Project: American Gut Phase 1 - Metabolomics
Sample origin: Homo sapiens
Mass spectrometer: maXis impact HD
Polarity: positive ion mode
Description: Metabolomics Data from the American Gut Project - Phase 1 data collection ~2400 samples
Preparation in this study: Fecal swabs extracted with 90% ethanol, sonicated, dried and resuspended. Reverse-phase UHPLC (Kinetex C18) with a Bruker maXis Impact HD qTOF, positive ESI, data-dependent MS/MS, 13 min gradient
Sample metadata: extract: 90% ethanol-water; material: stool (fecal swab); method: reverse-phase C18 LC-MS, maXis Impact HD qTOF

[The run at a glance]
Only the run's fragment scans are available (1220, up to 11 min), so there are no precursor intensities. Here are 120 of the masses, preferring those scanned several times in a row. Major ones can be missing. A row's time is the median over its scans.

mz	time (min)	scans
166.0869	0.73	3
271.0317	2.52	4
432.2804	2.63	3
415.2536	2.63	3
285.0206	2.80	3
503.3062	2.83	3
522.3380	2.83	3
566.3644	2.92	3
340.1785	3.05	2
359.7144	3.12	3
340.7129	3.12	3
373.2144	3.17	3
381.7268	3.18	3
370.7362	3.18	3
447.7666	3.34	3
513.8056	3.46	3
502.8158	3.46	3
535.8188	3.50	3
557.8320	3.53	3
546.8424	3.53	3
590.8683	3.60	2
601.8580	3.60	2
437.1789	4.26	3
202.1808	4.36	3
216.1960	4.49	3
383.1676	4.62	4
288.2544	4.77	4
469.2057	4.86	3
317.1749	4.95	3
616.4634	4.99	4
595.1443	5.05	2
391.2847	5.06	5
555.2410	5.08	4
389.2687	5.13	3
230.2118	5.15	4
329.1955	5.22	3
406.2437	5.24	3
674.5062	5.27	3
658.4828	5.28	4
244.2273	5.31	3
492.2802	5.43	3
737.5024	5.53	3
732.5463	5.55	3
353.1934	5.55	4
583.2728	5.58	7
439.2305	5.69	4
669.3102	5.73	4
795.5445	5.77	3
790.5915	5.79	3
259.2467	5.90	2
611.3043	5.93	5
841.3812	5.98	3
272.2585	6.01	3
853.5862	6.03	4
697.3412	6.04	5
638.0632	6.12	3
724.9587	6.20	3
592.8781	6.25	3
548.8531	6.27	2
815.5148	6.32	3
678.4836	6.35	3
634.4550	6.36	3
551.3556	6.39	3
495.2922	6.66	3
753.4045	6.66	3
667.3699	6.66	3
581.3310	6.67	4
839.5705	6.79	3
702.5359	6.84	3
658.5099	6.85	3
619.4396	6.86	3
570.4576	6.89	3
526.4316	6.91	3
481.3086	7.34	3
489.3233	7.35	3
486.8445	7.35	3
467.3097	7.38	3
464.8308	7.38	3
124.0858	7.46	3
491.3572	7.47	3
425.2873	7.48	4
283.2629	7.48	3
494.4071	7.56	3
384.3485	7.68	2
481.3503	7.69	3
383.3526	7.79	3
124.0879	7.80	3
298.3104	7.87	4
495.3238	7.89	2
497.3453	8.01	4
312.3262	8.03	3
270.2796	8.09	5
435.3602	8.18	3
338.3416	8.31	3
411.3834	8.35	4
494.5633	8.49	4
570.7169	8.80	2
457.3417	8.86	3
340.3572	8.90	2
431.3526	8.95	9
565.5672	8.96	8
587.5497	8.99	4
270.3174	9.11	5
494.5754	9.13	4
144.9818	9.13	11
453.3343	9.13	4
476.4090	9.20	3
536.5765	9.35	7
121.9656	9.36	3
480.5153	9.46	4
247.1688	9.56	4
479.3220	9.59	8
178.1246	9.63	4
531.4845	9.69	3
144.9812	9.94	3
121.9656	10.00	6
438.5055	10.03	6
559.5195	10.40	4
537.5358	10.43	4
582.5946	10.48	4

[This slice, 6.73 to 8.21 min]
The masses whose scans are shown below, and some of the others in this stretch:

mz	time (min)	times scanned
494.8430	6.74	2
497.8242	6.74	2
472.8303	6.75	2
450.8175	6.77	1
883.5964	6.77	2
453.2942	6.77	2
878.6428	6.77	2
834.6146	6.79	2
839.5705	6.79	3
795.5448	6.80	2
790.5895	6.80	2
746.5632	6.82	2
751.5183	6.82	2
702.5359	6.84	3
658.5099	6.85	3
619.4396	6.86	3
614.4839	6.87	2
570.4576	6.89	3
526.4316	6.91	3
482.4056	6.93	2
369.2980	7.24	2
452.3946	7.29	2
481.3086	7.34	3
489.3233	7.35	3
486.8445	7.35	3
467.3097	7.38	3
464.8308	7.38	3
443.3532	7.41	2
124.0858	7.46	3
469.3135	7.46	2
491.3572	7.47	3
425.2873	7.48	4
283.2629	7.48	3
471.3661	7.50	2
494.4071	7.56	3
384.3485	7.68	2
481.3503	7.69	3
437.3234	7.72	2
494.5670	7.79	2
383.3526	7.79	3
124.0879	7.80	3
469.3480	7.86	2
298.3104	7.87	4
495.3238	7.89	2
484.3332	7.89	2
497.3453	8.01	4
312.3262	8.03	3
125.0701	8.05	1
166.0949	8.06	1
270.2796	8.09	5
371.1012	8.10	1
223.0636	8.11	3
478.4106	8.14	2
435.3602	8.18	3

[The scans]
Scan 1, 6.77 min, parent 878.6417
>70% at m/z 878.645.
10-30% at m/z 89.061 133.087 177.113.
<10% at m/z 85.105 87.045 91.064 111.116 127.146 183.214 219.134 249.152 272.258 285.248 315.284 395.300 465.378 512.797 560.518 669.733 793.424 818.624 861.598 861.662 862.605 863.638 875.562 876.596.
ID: Tentative composition C43H92NO16+. A better scan would help confirm this.

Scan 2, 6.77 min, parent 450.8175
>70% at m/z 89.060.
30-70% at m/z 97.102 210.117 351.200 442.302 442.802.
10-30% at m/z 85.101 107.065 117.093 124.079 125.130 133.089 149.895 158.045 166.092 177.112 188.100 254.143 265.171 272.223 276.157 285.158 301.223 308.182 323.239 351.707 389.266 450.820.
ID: By mass alone: 97.102 C7H13+, 89.060 C4H9O2+, 85.101 C6H13+. Often a marker: 89.060 (polyethylene glycol unit); isomers are possible. No confident formula. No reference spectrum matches.

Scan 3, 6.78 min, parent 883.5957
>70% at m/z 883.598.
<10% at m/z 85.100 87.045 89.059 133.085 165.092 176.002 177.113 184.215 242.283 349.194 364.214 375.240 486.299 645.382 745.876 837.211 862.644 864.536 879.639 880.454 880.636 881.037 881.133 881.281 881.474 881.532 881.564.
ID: Tentative composition C43H88NaO16+. This ion alone may not settle the call.

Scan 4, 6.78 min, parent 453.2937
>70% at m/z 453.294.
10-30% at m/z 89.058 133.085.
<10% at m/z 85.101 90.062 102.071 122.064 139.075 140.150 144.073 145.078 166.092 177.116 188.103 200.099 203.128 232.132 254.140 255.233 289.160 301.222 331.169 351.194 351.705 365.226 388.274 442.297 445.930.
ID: By mass alone: 85.101 C6H13+. No confident formula. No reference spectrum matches.

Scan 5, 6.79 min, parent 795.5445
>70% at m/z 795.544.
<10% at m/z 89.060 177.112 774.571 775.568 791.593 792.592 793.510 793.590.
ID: Tentative composition C39H80NaO14+. This ion alone may not settle the call.

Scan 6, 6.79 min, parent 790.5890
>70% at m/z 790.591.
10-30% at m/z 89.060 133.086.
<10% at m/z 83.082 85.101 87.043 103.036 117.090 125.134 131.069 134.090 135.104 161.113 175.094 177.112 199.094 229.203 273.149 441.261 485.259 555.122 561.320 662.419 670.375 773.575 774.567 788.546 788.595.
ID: Ion C39H84NO14+, likely [M+NH4]+ of C39H80O14; structure open. Confidence 0.83. Likely class: Organooxygen compounds.
Structure candidates for C39H80O14 [M+NH4]+, most likely first:
  CCCCCCCCCCCCCOCCOCCOCCOCCOCCOCCOCCOCCOCCOCCOCCOCCOCCO, p=0.37
  CC(C)CCCCCCCCCCOCCOCCOCCOCCOCCOCCOCCOCCOCCOCCOCCOCCOCCO, p=0.06
  none of these, p=0.57
Peak formulas, by exact mass:
  85.101 C6H13+
  87.043 C4H7O2+
  89.060 C4H9O2+
  117.090 C6H13O2+
  131.069 C6H11O3+
  133.086 C6H13O3+
  177.112 C8H17O4+
  273.149 C17H21O3+
  790.591 precursor

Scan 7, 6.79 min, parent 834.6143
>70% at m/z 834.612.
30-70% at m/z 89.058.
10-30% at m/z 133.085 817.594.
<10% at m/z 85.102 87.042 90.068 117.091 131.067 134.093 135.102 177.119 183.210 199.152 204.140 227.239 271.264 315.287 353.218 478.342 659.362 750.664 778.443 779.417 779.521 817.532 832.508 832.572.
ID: Tentative composition C41H88NO15+. A better scan would help confirm this.

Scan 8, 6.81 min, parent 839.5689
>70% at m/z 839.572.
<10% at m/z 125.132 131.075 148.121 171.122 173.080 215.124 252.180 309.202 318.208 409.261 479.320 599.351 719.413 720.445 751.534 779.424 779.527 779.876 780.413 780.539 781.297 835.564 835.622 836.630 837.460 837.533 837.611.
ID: Tentative composition C41H84NaO15+. This ion alone may not settle the call.

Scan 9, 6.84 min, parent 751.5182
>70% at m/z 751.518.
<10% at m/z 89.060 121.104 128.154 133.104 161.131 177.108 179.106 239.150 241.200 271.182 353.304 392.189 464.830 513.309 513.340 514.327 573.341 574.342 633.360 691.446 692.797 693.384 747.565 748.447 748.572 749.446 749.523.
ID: Composition C37H76NaO13+; not identified further. This ion alone may not settle the call.

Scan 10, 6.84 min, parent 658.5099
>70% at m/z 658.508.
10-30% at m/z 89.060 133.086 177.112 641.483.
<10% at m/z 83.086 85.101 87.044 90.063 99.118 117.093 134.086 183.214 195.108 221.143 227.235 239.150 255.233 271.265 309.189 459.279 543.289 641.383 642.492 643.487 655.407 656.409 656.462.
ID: [M+NH4]+ of C33H68O11; a weak lead is C13-Alcohol-10-ethoxylate, CCCCCCCCCCCCCOCCOCCOCCOCCOCCOCCOCCOCCOCCOCCO or something close to it. Confidence 0.52. Likely class: Organooxygen compounds.
Structure candidates for C33H68O11 [M+NH4]+, most likely first:
  C13-Alcohol-10-ethoxylate, CCCCCCCCCCCCCOCCOCCOCCOCCOCCOCCOCCOCCOCCOCCO, p=0.40
  CC(C)CCCCCCCCCCOCCOCCOCCOCCOCCOCCOCCOCCOCCOCCO, p=0.07
  none of these, p=0.53
Peak formulas, by exact mass:
  83.086 C6H11+
  85.101 C6H13+
  87.044 C4H7O2+
  89.060 C4H9O2+
  133.086 C6H13O3+
  177.112 C8H17O4+
  227.235 C15H31O+
  239.150 C10H23O6+
  255.233 C16H31O2+
  309.189 C14H29O7+
  459.279 C20H43O11+
  641.483 C33H69O11+
  658.508 precursor

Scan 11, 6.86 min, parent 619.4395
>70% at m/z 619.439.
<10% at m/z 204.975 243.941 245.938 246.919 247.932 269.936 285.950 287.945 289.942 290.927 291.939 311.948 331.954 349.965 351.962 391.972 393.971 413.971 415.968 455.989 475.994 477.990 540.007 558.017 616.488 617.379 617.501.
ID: Tentative composition C31H64NaO10+. This ion alone may not settle the call.

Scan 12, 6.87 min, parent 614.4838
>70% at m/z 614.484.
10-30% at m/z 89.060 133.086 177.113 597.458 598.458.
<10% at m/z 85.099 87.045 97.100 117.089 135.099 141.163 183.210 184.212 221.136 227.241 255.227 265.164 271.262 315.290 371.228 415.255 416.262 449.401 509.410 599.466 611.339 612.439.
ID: [M+NH4]+ of C31H64O10; a weak lead is CCCCCCCCCCCCCOCCOCCOCCOCCOCCOCCOCCOCCOCCO or something close to it. Confidence 0.51. Likely class: Organooxygen compounds.
Structure candidates for C31H64O10 [M+NH4]+, most likely first:
  CCCCCCCCCCCCCOCCOCCOCCOCCOCCOCCOCCOCCOCCO, p=0.37
  CC(C)CCCCCCCCCCOCCOCCOCCOCCOCCOCCOCCOCCOCCO, p=0.06
  CCCCCCCCCCC(C)COCCOCCOCCOCCOCCOCCOCCOCCOCCO, p=0.04
  none of these, p=0.53
Peak formulas, by exact mass:
  87.045 C4H7O2+
  89.060 C4H9O2+
  97.100 C7H13+
  133.086 C6H13O3+
  141.163 C10H21+
  183.210 C13H27+
  265.164 C12H25O6+
  271.262 C17H35O2+
  315.290 C19H39O3+
  371.228 C16H35O9+
  415.255 C18H39O10+
  449.401 C29H53O3+
  597.458 C31H65O10+
  614.484 precursor

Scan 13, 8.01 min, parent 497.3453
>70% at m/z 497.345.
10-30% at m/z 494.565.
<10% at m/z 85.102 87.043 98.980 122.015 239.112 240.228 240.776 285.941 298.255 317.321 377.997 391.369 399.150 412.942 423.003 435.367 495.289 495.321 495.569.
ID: Tentative composition C28H49O7+. A better scan would help confirm this.

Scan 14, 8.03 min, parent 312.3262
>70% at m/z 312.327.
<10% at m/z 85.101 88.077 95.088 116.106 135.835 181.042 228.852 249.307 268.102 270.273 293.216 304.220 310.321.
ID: Ion C20H42NO+, likely [M+H]+ of C20H41NO; structure open.

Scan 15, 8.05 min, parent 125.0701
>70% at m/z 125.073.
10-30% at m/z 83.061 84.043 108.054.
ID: Composition C6H9N2O+; not identified further. Possibly formed in the source.

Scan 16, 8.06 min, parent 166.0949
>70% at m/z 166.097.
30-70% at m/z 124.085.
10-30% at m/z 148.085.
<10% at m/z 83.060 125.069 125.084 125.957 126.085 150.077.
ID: Neutral losses: H2O to 148.085, C2H2O to 124.085. By mass alone: 83.060 C4H7N2+. Formula candidates: C6H13N3NaO+, score 0.15. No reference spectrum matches.

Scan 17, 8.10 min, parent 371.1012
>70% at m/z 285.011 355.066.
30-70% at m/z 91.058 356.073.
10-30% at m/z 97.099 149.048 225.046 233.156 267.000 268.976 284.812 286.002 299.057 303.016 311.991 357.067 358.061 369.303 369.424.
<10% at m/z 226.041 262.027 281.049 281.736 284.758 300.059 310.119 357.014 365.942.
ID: Likely siloxane background ion. Confidence 0.95.

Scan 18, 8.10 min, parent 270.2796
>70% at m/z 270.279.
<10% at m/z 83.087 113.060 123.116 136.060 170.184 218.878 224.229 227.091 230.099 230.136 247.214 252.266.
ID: Tentative composition C17H36NO+.

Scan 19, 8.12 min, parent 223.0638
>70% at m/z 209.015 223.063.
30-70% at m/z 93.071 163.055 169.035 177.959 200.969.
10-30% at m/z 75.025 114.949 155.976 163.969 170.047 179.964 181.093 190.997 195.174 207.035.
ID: Tentative composition C9H19S3+. Much of the strong signal is not assigned to this ion.

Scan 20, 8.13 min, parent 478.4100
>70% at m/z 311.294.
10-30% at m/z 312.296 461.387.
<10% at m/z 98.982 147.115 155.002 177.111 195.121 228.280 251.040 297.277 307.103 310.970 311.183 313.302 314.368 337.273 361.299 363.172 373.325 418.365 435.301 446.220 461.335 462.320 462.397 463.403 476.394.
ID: Composition C26H56NO6+; not identified further. Much of the strong signal is not assigned to this ion.

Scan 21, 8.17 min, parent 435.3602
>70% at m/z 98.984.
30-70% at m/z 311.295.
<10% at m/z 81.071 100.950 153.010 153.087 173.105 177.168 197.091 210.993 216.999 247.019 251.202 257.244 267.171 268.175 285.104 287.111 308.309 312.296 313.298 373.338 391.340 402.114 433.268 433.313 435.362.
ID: [M+H]+ of C24H51O4P; best candidate, uncertain: Tris(2-ethylhexyl)phosphate, CCCCC(CC)COP(=O)(OCC(CC)CCCC)OCC(CC)CCCC. Confidence 0.53. Likely class: Organic phosphoric acids and derivatives. A better scan would help confirm this.
Structure candidates for C24H51O4P [M+H]+, most likely first:
  Tris(2-ethylhexyl)phosphate, CCCCC(CC)COP(=O)(OCC(CC)CCCC)OCC(CC)CCCC, p=0.53
  trioctyl phosphate, CCCCCCCCOP(=O)(OCCCCCCCC)OCCCCCCCC, p=0.06
  none of these, p=0.41
Peak formulas, by exact mass:
  98.984 H4O4P+
  267.171 C12H28O4P+
  435.362 precursor

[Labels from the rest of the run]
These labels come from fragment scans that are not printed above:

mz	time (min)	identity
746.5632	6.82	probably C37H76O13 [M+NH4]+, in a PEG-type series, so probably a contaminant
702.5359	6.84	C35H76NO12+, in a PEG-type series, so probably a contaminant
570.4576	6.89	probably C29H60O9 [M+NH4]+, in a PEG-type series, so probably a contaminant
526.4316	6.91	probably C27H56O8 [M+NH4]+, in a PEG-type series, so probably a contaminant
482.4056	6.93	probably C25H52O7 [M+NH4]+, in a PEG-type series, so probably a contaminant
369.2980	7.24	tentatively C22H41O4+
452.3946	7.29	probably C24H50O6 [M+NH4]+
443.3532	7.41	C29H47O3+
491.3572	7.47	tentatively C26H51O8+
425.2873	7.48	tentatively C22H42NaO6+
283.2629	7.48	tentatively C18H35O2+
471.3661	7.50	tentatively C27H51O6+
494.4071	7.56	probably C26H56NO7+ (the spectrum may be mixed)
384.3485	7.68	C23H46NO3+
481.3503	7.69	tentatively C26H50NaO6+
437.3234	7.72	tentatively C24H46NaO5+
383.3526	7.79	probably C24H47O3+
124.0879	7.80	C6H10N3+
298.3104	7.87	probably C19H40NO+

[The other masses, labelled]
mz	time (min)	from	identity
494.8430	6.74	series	likely an ethoxylated polymer, in a series 44.026 Da apart in neutral mass
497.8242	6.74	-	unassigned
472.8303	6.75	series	likely an ethoxylated polymer, in a series 44.026 Da apart in neutral mass
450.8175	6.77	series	likely an ethoxylated polymer, in a series 44.026 Da apart in neutral mass
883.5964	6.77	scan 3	tentatively C43H88NaO16+, in a PEG-type series, so probably a contaminant
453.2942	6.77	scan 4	unassigned
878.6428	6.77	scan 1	tentatively C43H92NO16+, in a PEG-type series, so probably a contaminant
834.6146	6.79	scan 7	tentatively C41H88NO15+, in a PEG-type series, so probably a contaminant
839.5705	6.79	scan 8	tentatively C41H84NaO15+, in a PEG-type series, so probably a contaminant
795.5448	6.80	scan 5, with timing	probably [M+Na]+ of the molecule that gives 790.5895 (C39H80O14), in a PEG-type series, so probably a contaminant
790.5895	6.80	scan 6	probably C39H80O14 [M+NH4]+, in a PEG-type series, so probably a contaminant
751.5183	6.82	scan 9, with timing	probably [M+Na]+ of the molecule that gives 746.5632 (C37H76O13), in a PEG-type series, so probably a contaminant
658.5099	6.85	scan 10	tentatively C13-Alcohol-10-ethoxylate or an isomer, C33H68O11 [M+NH4]+, usually a lab contaminant
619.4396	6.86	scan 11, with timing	probably [M+Na]+ of the molecule that gives 614.4839 (tentatively CCCCCCCCCCCCCOCCOCCOCCOCCOCCOCCOCCOCCOCCO or an isomer), usually a lab contaminant
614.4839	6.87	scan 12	tentatively CCCCCCCCCCCCCOCCOCCOCCOCCOCCOCCOCCOCCOCCO or an isomer, C31H64O10 [M+NH4]+, usually a lab contaminant
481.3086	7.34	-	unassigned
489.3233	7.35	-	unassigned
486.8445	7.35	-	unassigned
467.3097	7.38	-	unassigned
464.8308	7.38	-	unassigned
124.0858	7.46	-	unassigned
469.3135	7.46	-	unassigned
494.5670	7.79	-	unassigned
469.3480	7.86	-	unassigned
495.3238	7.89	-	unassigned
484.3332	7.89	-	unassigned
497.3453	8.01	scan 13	tentatively C28H49O7+
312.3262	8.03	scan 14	probably C20H41NO [M+H]+
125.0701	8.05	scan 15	probably C6H9N2O+
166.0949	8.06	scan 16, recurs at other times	unassigned (perhaps background, or a peak's tail)
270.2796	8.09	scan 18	tentatively C17H36NO+
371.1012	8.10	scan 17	probably a siloxane background ion
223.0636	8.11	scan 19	tentatively C9H19S3+ (the spectrum may be mixed)
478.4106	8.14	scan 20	probably C26H56NO6+ (the spectrum may be mixed)
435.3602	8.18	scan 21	tentatively Tris(2-ethylhexyl)phosphate, C24H51O4P [M+H]+, usually a lab contaminant

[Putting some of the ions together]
- At 6.80 min, 2 masses probably come from one molecule, C39H80O14, in a PEG-type series, so probably a contaminant: 790.5895 [M+NH4]+ and 795.5448 [M+Na]+.
- At 6.82 min, 2 masses probably come from one molecule, C37H76O13, in a PEG-type series, so probably a contaminant: 746.5632 [M+NH4]+ and 751.5183 [M+Na]+.
- At 6.87 min, 2 masses probably come from one molecule, tentatively CCCCCCCCCCCCCOCCOCCOCCOCCOCCOCCOCCOCCOCCO or an isomer (C31H64O10), usually a lab contaminant: 614.4839 [M+NH4]+ and 619.4396 [M+Na]+.